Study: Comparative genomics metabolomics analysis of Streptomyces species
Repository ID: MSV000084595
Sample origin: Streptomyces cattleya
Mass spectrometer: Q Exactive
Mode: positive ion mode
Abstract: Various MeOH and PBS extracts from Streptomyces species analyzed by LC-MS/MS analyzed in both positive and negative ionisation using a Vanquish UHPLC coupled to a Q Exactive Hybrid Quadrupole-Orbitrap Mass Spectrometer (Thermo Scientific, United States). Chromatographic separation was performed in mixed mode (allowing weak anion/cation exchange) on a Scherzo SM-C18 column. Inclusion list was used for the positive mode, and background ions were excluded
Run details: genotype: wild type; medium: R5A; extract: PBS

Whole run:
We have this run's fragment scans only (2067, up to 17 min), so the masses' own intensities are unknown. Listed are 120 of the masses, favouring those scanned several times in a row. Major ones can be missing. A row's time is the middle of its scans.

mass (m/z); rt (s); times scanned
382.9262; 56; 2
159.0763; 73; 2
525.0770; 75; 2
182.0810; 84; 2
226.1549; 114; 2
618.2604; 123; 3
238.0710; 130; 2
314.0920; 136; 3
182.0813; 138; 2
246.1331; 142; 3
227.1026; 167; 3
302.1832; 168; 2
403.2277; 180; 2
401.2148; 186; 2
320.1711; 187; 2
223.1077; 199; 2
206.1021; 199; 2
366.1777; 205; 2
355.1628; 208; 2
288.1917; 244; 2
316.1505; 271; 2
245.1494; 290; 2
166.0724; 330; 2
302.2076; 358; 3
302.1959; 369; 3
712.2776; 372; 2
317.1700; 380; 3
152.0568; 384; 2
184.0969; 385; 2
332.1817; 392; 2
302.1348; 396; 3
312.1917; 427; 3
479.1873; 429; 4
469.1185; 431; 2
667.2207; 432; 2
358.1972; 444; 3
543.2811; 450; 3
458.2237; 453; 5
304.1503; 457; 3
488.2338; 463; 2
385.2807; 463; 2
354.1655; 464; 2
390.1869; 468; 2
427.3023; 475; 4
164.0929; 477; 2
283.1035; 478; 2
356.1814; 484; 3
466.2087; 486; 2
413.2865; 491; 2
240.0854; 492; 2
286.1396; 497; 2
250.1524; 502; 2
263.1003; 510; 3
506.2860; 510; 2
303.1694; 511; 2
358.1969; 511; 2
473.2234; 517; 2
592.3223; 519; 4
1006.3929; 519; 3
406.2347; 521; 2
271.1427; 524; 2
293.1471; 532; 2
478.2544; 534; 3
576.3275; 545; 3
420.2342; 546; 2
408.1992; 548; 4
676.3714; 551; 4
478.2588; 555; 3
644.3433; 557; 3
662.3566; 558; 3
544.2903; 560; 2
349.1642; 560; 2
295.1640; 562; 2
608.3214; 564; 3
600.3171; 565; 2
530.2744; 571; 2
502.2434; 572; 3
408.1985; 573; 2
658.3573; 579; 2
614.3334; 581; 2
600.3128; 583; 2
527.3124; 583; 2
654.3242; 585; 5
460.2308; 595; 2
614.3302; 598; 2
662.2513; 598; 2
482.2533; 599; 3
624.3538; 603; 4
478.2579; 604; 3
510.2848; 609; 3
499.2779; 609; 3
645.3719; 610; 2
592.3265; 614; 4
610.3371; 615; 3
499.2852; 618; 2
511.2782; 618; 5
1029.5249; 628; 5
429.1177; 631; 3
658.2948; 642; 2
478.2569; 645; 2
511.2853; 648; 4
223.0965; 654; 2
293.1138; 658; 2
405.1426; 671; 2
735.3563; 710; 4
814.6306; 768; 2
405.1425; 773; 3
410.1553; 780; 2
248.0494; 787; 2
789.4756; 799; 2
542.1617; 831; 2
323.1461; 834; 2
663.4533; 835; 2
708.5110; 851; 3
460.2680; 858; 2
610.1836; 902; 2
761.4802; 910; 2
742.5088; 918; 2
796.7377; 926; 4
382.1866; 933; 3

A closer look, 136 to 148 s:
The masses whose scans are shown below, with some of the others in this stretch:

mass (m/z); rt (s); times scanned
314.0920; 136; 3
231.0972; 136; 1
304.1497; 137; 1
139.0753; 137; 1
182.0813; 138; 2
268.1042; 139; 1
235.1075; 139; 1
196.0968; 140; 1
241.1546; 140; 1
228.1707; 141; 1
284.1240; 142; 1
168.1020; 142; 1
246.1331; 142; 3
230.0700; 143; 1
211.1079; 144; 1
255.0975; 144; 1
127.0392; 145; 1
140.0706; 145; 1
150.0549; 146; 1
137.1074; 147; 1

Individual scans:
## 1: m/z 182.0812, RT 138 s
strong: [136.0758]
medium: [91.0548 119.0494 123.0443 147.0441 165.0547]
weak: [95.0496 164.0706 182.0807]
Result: Composition C9H12NO3+; not identified further. Confidence 1.00. Class: Carboxylic acids and derivatives.
Peak assignments:
- m/z 182.0807 C9H12NO3+ (precursor)
- m/z 165.0547 C9H9O3+ (loss of NH3)
- m/z 164.0706 C9H10NO2+ (loss of H2O)
- m/z 147.0441 C9H7O2+ (loss of H2O + NH3)
- m/z 136.0758 C8H10NO+ (loss of CH2O2)
- m/z 123.0443 C7H7O2+ (loss of C2H5NO)
- m/z 119.0494 C8H7O+ (loss of CH5NO2)
- m/z 95.0496 C6H7O+ (loss of C3H5NO2)
- m/z 91.0548 C7H7+ (loss of C2H5NO3)

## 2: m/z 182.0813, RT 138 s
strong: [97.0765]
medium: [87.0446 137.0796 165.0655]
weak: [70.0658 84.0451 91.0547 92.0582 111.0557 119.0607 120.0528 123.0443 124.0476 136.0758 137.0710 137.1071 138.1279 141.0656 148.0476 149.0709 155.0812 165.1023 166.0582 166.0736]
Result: Ion formula probably C9H12NO3+. Much of the strong signal is not assigned to this ion.

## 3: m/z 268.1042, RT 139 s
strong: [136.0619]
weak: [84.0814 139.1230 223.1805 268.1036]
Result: Ion C10H14N5O4+, likely [M+H]+ of C10H13N5O4; structure open. Confidence 0.96.
Peak assignments:
- m/z 268.1036 C10H14N5O4+ (precursor)
- m/z 136.0619 C5H6N5+
- m/z 84.0814 C5H10N+

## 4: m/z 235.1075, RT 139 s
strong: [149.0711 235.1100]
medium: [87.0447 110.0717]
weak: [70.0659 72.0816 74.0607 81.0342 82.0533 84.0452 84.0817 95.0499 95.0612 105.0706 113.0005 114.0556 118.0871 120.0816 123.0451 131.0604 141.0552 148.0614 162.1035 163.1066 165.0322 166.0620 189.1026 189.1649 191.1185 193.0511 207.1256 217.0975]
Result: Small ions: 141.0552 C7H9O3+, 131.0604 C8H7N2+, 110.0717 C5H8N3+, 87.0447 C4H7O2+, 81.0342 C5H5O+. Commonly read as 110.0717 (histidine immonium), though other structures fit. Formula: undetermined. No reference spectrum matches.

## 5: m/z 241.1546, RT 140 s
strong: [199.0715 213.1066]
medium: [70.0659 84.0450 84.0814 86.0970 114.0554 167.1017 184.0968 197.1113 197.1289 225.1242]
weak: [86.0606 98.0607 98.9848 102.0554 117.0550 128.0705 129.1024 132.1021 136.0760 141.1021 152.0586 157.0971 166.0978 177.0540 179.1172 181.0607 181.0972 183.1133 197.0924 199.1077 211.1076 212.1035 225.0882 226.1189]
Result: Ion formula probably C12H21N2O3+. A better scan would help confirm this. Confidence 0.88.
Peak assignments:
- m/z 225.1242 C11H17N2O3+ (loss of CH4)
- m/z 211.1076 C10H15N2O3+ (loss of C2H6)
- m/z 199.1077 C9H15N2O3+ (loss of C3H6)
- m/z 197.1289 C10H17N2O2+ (loss of C2H4O)
- m/z 197.0924 C9H13N2O3+ (loss of C3H8)
- m/z 184.0968 C9H14NO3+ (loss of C3H7N)
- m/z 183.1133 C9H15N2O2+ (loss of C3H6O)
- m/z 181.0972 C9H13N2O2+ (loss of C3H8O)
- m/z 157.0971 C7H13N2O2+ (loss of C5H8O)
- m/z 141.1021 C7H13N2O+
- m/z 136.0760 C8H10NO+
- m/z 132.1021 C6H14NO2+
- m/z 129.1024 C6H13N2O+
- m/z 128.0705 C6H10NO2+
- m/z 117.0550 C5H9O3+
- m/z 114.0554 C5H8NO2+
- m/z 102.0554 C4H8NO2+
- m/z 98.0607 C5H8NO+
- m/z 86.0970 C5H12N+
- m/z 86.0606 C4H8NO+
- m/z 84.0814 C5H10N+
- m/z 84.0450 C4H6NO+
- m/z 70.0659 C4H8N+

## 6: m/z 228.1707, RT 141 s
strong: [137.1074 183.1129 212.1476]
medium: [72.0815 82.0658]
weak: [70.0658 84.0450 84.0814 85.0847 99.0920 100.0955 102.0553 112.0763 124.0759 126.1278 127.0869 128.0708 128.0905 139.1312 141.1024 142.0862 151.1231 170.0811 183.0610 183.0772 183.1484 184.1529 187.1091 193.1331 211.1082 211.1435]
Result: Composition C11H22N3O2+; not identified further. Confidence 0.92. Class: Carboxylic acids and derivatives. A better scan would help confirm this.
Peak assignments:
- m/z 211.1435 C11H19N2O2+ (loss of NH3)
- m/z 193.1331 C11H17N2O+ (loss of H2O + NH3)
- m/z 183.1129 C9H15N2O2+ (loss of C2H7N)
- m/z 151.1231 C9H15N2+ (loss of C2H7NO2)
- m/z 142.0862 C7H12NO2+ (loss of C4H10N2)
- m/z 141.1024 C7H13N2O+ (loss of C4H9NO)
- m/z 137.1074 C8H13N2+ (loss of C3H9NO2)
- m/z 128.0708 C6H10NO2+
- m/z 127.0869 C6H11N2O+
- m/z 126.1278 C8H16N+
- m/z 124.0759 C7H10NO+
- m/z 99.0920 C5H11N2+
- m/z 84.0814 C5H10N+
- m/z 84.0450 C4H6NO+
- m/z 82.0658 C5H8N+
- m/z 72.0815 C4H10N+
- m/z 70.0658 C4H8N+

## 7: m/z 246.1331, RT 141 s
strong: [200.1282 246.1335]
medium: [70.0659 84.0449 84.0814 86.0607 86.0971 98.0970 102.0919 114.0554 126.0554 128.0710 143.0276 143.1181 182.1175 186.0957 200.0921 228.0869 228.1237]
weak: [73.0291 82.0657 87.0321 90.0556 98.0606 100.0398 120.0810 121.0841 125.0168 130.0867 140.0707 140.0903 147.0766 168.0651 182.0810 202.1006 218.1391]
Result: Ion formula probably C11H20NO5+. Confidence 0.84.
Peak assignments:
- m/z 246.1335 C11H20NO5+ (precursor)
- m/z 228.1237 C11H18NO4+ (loss of H2O)
- m/z 218.1391 C10H20NO4+ (loss of CO)
- m/z 200.1282 C10H18NO3+ (loss of CH2O2)
- m/z 200.0921 C9H14NO4+ (loss of C2H6O)
- m/z 182.1175 C10H16NO2+ (loss of CH2O2 + H2O)
- m/z 182.0810 C9H12NO3+
- m/z 168.0651 C8H10NO3+
- m/z 140.0707 C7H10NO2+
- m/z 130.0867 C6H12NO2+
- m/z 128.0710 C6H10NO2+
- m/z 126.0554 C6H8NO2+
- m/z 120.0810 C8H10N+
- m/z 114.0554 C5H8NO2+
- m/z 102.0919 C5H12NO+
- m/z 100.0398 C4H6NO2+
- m/z 98.0970 C6H12N+
- m/z 98.0606 C5H8NO+
- m/z 90.0556 C3H8NO2+
- m/z 86.0971 C5H12N+
- m/z 86.0607 C4H8NO+
- m/z 84.0814 C5H10N+
- m/z 84.0449 C4H6NO+
- m/z 82.0657 C5H8N+
- m/z 73.0291 C3H5O2+
- m/z 70.0659 C4H8N+

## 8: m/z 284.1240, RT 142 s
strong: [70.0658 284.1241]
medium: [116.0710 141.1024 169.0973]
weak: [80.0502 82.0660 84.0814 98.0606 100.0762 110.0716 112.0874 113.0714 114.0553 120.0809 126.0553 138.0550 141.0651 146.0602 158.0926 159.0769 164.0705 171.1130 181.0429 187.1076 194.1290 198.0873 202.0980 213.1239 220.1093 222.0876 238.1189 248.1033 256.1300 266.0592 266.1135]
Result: Ion formula probably C12H18N3O5+. Confidence 0.80.
Peak assignments:
- m/z 284.1241 C12H18N3O5+ (precursor)
- m/z 266.1135 C12H16N3O4+ (loss of H2O)
- m/z 248.1033 C12H14N3O3+ (loss of 2 H2O)
- m/z 238.1189 C11H16N3O3+ (loss of CH2O2)
- m/z 222.0876 C10H12N3O3+ (loss of C2H6O2)
- m/z 220.1093 C11H14N3O2+ (loss of CH2O2 + H2O)
- m/z 213.1239 C10H17N2O3+ (loss of C2HNO2)
- m/z 202.0980 C11H12N3O+
- m/z 198.0873 C8H12N3O3+ (loss of C4H6O2)
- m/z 194.1290 C10H16N3O+ (loss of C2H2O4)
- m/z 187.1076 C8H15N2O3+ (loss of C4H3NO2)
- m/z 171.1130 C8H15N2O2+
- m/z 169.0973 C8H13N2O2+
- m/z 164.0705 C9H10NO2+
- m/z 158.0926 C6H12N3O2+
- m/z 141.1024 C7H13N2O+
- m/z 138.0550 C7H8NO2+
- m/z 120.0809 C8H10N+
- m/z 116.0710 C5H10NO2+
- m/z 114.0553 C5H8NO2+
- m/z 113.0714 C5H9N2O+
- m/z 112.0874 C5H10N3+
- m/z 110.0716 C5H8N3+
- m/z 98.0606 C5H8NO+
- m/z 84.0814 C5H10N+
- m/z 82.0660 C5H8N+
- m/z 80.0502 C5H6N+
- m/z 70.0658 C4H8N+

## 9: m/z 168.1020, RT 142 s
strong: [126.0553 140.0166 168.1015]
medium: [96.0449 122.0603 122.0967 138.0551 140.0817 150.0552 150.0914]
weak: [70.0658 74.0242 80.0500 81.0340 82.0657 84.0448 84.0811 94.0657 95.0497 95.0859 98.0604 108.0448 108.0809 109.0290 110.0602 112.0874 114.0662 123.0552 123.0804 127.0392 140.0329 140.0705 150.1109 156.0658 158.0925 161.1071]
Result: Composition C9H14NO2+; not identified further. Confidence 0.99.
Peak assignments:
- m/z 168.1015 C9H14NO2+ (precursor)
- m/z 150.0914 C9H12NO+ (loss of H2O)
- m/z 140.0705 C7H10NO2+ (loss of C2H4)
- m/z 138.0551 C7H8NO2+ (loss of C2H6)
- m/z 126.0553 C6H8NO2+ (loss of C3H6)
- m/z 122.0967 C8H12N+ (loss of CH2O2)
- m/z 122.0603 C7H8NO+ (loss of C2H6O)
- m/z 110.0602 C6H8NO+ (loss of C3H6O)
- m/z 109.0290 C6H5O2+ (loss of C3H9N)
- m/z 108.0809 C7H10N+ (loss of C2H4O2)
- m/z 108.0448 C6H6NO+ (loss of C3H8O)
- m/z 98.0604 C5H8NO+ (loss of C4H6O)
- m/z 96.0449 C5H6NO+ (loss of C4H8O)
- m/z 95.0859 C7H11+ (loss of C2H3NO2)
- m/z 95.0497 C6H7O+ (loss of C3H7NO)
- m/z 94.0657 C6H8N+ (loss of C3H6O2)
- m/z 84.0811 C5H10N+ (loss of C4H4O2)
- m/z 84.0448 C4H6NO+ (loss of C5H8O)
- m/z 82.0657 C5H8N+ (loss of C4H6O2)
- m/z 81.0340 C5H5O+ (loss of C4H9NO)
- m/z 80.0500 C5H6N+ (loss of C4H8O2)
- m/z 74.0242 C2H4NO2+ (loss of C7H10)
- m/z 70.0658 C4H8N+ (loss of C5H6O2)

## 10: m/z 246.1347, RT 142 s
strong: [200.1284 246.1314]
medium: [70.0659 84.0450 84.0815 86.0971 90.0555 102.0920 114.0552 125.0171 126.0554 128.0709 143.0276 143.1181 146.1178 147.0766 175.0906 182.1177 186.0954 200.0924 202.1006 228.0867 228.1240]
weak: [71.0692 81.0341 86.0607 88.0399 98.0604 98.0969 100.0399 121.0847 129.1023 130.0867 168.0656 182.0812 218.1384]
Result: Neutral losses: H2O to 228.1240, C2H6O to 200.0924, C6H10O5 to 84.0815. Small ions: 146.1178 C7H16NO2+, 143.1181 C7H15N2O+, 130.0867 C6H12NO2+, 128.0709 C6H10NO2+, 126.0554 C6H8NO2+, 114.0552 C5H8NO2+, 102.0920 C5H12NO+, 100.0399 C4H6NO2+, 98.0969 C6H12N+, 98.0604 C5H8NO+, 90.0555 C3H8NO2+, 88.0399 C3H6NO2+, 86.0971 C5H12N+, 86.0607 C4H8NO+, 84.0815 C5H10N+, 84.0450 C4H6NO+, 81.0341 C5H5O+. Commonly read as 86.0971 (leucine or isoleucine immonium), 84.0815 (lysine or pipecolate immonium), 84.0450 (glutamate or glutamine fragment), though other structures fit. Formula: undetermined. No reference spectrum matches.

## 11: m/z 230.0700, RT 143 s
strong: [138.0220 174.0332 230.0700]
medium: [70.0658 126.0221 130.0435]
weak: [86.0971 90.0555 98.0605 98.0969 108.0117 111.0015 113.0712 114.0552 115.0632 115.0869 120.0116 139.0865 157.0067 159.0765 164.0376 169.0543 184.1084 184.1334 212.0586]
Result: Composition C6H16NO6S+; not identified further. Confidence 0.92.
Peak assignments:
- m/z 230.0700 C6H16NO6S+ (precursor)
- m/z 212.0586 C6H14NO5S+ (loss of H2O)
- m/z 164.0376 C5H10NO3S+
- m/z 138.0220 C3H8NO3S+ (loss of C3H8O3)
- m/z 126.0221 C2H8NO3S+
- m/z 120.0116 C3H6NO2S+
- m/z 114.0552 C5H8NO2+
- m/z 108.0117 C2H6NO2S+
- m/z 98.0969 C6H12N+
- m/z 90.0555 C3H8NO2+
- m/z 70.0658 C4H8N+

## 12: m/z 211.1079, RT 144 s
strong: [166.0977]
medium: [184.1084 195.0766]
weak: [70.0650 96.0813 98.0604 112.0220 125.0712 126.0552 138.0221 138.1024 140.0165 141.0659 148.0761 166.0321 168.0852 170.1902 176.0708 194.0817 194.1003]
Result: Ion formula probably C10H15N2O3+.

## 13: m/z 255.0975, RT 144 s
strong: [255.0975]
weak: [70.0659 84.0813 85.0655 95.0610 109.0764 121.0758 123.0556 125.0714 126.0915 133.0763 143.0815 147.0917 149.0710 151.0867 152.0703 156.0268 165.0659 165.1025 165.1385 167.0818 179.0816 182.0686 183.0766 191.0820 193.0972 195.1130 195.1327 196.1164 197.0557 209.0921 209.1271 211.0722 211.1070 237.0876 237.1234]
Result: Composition C11H15N2O5+; not identified further. Confidence 0.98.
Peak assignments:
- m/z 255.0975 C11H15N2O5+ (precursor)
- m/z 237.0876 C11H13N2O4+ (loss of H2O)
- m/z 211.0722 C9H11N2O4+ (loss of C2H4O)
- m/z 209.0921 C10H13N2O3+ (loss of CH2O2)
- m/z 197.0557 C8H9N2O4+ (loss of C3H6O)
- m/z 193.0972 C10H13N2O2+ (loss of CH2O3)
- m/z 191.0820 C10H11N2O2+ (loss of CH2O2 + H2O)
- m/z 183.0766 C8H11N2O3+ (loss of C3H4O2)
- m/z 182.0686 C8H10N2O3+•
- m/z 179.0816 C9H11N2O2+ (loss of C2H4O3)
- m/z 167.0818 C8H11N2O2+ (loss of C3H4O3)
- m/z 165.1025 C9H13N2O+ (loss of C2H2O4)
- m/z 165.0659 C8H9N2O2+ (loss of C3H6O3)
- m/z 152.0703 C8H10NO2+
- m/z 151.0867 C8H11N2O+
- m/z 149.0710 C8H9N2O+
- m/z 147.0917 C9H11N2+
- m/z 143.0815 C6H11N2O2+
- m/z 133.0763 C8H9N2+
- m/z 126.0915 C7H12NO+
- m/z 125.0714 C6H9N2O+
- m/z 123.0556 C6H7N2O+
- m/z 121.0758 C7H9N2+
- m/z 109.0764 C6H9N2+
- m/z 95.0610 C5H7N2+
- m/z 85.0655 C5H9O+
- m/z 84.0813 C5H10N+
- m/z 70.0659 C4H8N+

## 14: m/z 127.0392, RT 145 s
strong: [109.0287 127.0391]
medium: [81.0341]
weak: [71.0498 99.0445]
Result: Composition C6H7O3+; not identified further. Confidence 1.00.
Peak assignments:
- m/z 127.0391 C6H7O3+ (precursor)
- m/z 109.0287 C6H5O2+ (loss of H2O)
- m/z 99.0445 C5H7O2+ (loss of CO)
- m/z 81.0341 C5H5O+ (loss of CH2O2)
- m/z 71.0498 C4H7O+ (loss of C2O2)

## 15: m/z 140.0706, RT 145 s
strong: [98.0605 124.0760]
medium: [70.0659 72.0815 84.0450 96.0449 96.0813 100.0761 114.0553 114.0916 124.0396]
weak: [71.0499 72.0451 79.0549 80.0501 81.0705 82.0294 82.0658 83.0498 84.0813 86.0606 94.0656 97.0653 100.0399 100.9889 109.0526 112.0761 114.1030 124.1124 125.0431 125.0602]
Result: Composition C7H10NO2+; not identified further. Confidence 0.99.
Peak assignments:
- m/z 124.0396 C6H6NO2+ (loss of CH4)
- m/z 114.0553 C5H8NO2+ (loss of C2H2)
- m/z 100.0399 C4H6NO2+ (loss of C3H4)
- m/z 98.0605 C5H8NO+ (loss of C2H2O)
- m/z 97.0653 C6H9O+ (loss of HNCO)
- m/z 96.0813 C6H10N+ (loss of CO2)
- m/z 96.0449 C5H6NO+ (loss of C2H4O)
- m/z 86.0606 C4H8NO+ (loss of C3H2O)
- m/z 84.0450 C4H6NO+ (loss of C3H4O)
- m/z 83.0498 C5H7O+ (loss of C2H3NO)
- m/z 82.0658 C5H8N+ (loss of C2H2O2)
- m/z 82.0294 C4H4NO+ (loss of C3H6O)
- m/z 81.0705 C6H9+ (loss of CHNO2)
- m/z 79.0549 C6H7+ (loss of CH3NO2)
- m/z 72.0451 C3H6NO+ (loss of C4H4O)
- m/z 71.0499 C4H7O+ (loss of C3H3NO)
- m/z 70.0659 C4H8N+ (loss of C3H2O2)

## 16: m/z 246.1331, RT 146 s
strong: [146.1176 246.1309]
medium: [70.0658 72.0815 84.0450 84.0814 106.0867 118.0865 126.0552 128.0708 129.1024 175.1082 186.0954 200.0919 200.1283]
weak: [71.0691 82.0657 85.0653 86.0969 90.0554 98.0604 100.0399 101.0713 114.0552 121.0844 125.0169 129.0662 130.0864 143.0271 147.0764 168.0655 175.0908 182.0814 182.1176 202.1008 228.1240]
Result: Ion C11H20NO5+, likely [M+H]+ of C11H19NO5; structure open. Confidence 0.92.
Peak assignments:
- m/z 228.1240 C11H18NO4+ (loss of H2O)
- m/z 200.1283 C10H18NO3+ (loss of CH2O2)
- m/z 200.0919 C9H14NO4+ (loss of C2H6O)
- m/z 182.1176 C10H16NO2+ (loss of CH2O2 + H2O)
- m/z 182.0814 C9H12NO3+
- m/z 168.0655 C8H10NO3+
- m/z 146.1176 C7H16NO2+
- m/z 130.0864 C6H12NO2+
- m/z 128.0708 C6H10NO2+
- m/z 126.0552 C6H8NO2+
- m/z 118.0865 C5H12NO2+
- m/z 114.0552 C5H8NO2+
- m/z 106.0867 C4H12NO2+
- m/z 100.0399 C4H6NO2+
- m/z 98.0604 C5H8NO+
- m/z 90.0554 C3H8NO2+
- m/z 86.0969 C5H12N+
- m/z 85.0653 C5H9O+
- m/z 84.0814 C5H10N+
- m/z 84.0450 C4H6NO+
- m/z 82.0657 C5H8N+
- m/z 72.0815 C4H10N+
- m/z 70.0658 C4H8N+

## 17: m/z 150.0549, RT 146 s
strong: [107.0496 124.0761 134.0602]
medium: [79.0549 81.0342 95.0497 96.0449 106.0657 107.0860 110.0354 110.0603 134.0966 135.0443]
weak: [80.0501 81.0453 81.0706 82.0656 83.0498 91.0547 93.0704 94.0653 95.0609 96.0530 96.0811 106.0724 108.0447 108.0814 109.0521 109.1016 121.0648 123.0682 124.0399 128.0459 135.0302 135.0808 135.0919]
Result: Composition C8H8NO2+; not identified further. Confidence 1.00.
Peak assignments:
- m/z 124.0399 C6H6NO2+ (loss of C2H2)
- m/z 109.0521 C6H7NO+•
- m/z 108.0447 C6H6NO+ (loss of C2H2O)
- m/z 107.0496 C7H7O+ (loss of HNCO)
- m/z 106.0657 C7H8N+ (loss of CO2)
- m/z 96.0449 C5H6NO+ (loss of C3H2O)
- m/z 95.0497 C6H7O+ (loss of C2HNO)
- m/z 94.0653 C6H8N+ (loss of C2O2)
- m/z 91.0547 C7H7+ (loss of CHNO2)
- m/z 83.0498 C5H7O+ (loss of C3HNO)
- m/z 81.0342 C5H5O+ (loss of C3H3NO)
- m/z 80.0501 C5H6N+ (loss of C3H2O2)
- m/z 79.0549 C6H7+ (loss of C2HNO2)

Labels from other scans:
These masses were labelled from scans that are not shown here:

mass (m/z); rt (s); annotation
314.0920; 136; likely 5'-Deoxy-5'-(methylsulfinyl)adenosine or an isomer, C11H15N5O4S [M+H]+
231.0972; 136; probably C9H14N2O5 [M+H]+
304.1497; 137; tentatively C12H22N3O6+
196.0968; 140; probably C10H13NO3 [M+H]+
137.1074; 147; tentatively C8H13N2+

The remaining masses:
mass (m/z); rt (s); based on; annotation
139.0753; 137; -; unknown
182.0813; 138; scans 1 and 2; C9H12NO3+
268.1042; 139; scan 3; probably C10H13N5O4 [M+H]+
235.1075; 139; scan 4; unknown
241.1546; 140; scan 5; tentatively C12H21N2O3+
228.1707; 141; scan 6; probably C11H22N3O2+
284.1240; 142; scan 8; tentatively C12H18N3O5+
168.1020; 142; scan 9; C9H14NO2+
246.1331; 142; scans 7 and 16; probably C11H19NO5 [M+H]+
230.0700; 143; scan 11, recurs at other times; C6H16NO6S+ (perhaps background, or a peak's tail)
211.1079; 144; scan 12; tentatively C10H15N2O3+
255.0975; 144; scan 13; C11H15N2O5+
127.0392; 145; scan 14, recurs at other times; C6H7O3+ (perhaps background, or a peak's tail)
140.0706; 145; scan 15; C7H10NO2+
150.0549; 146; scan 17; C8H8NO2+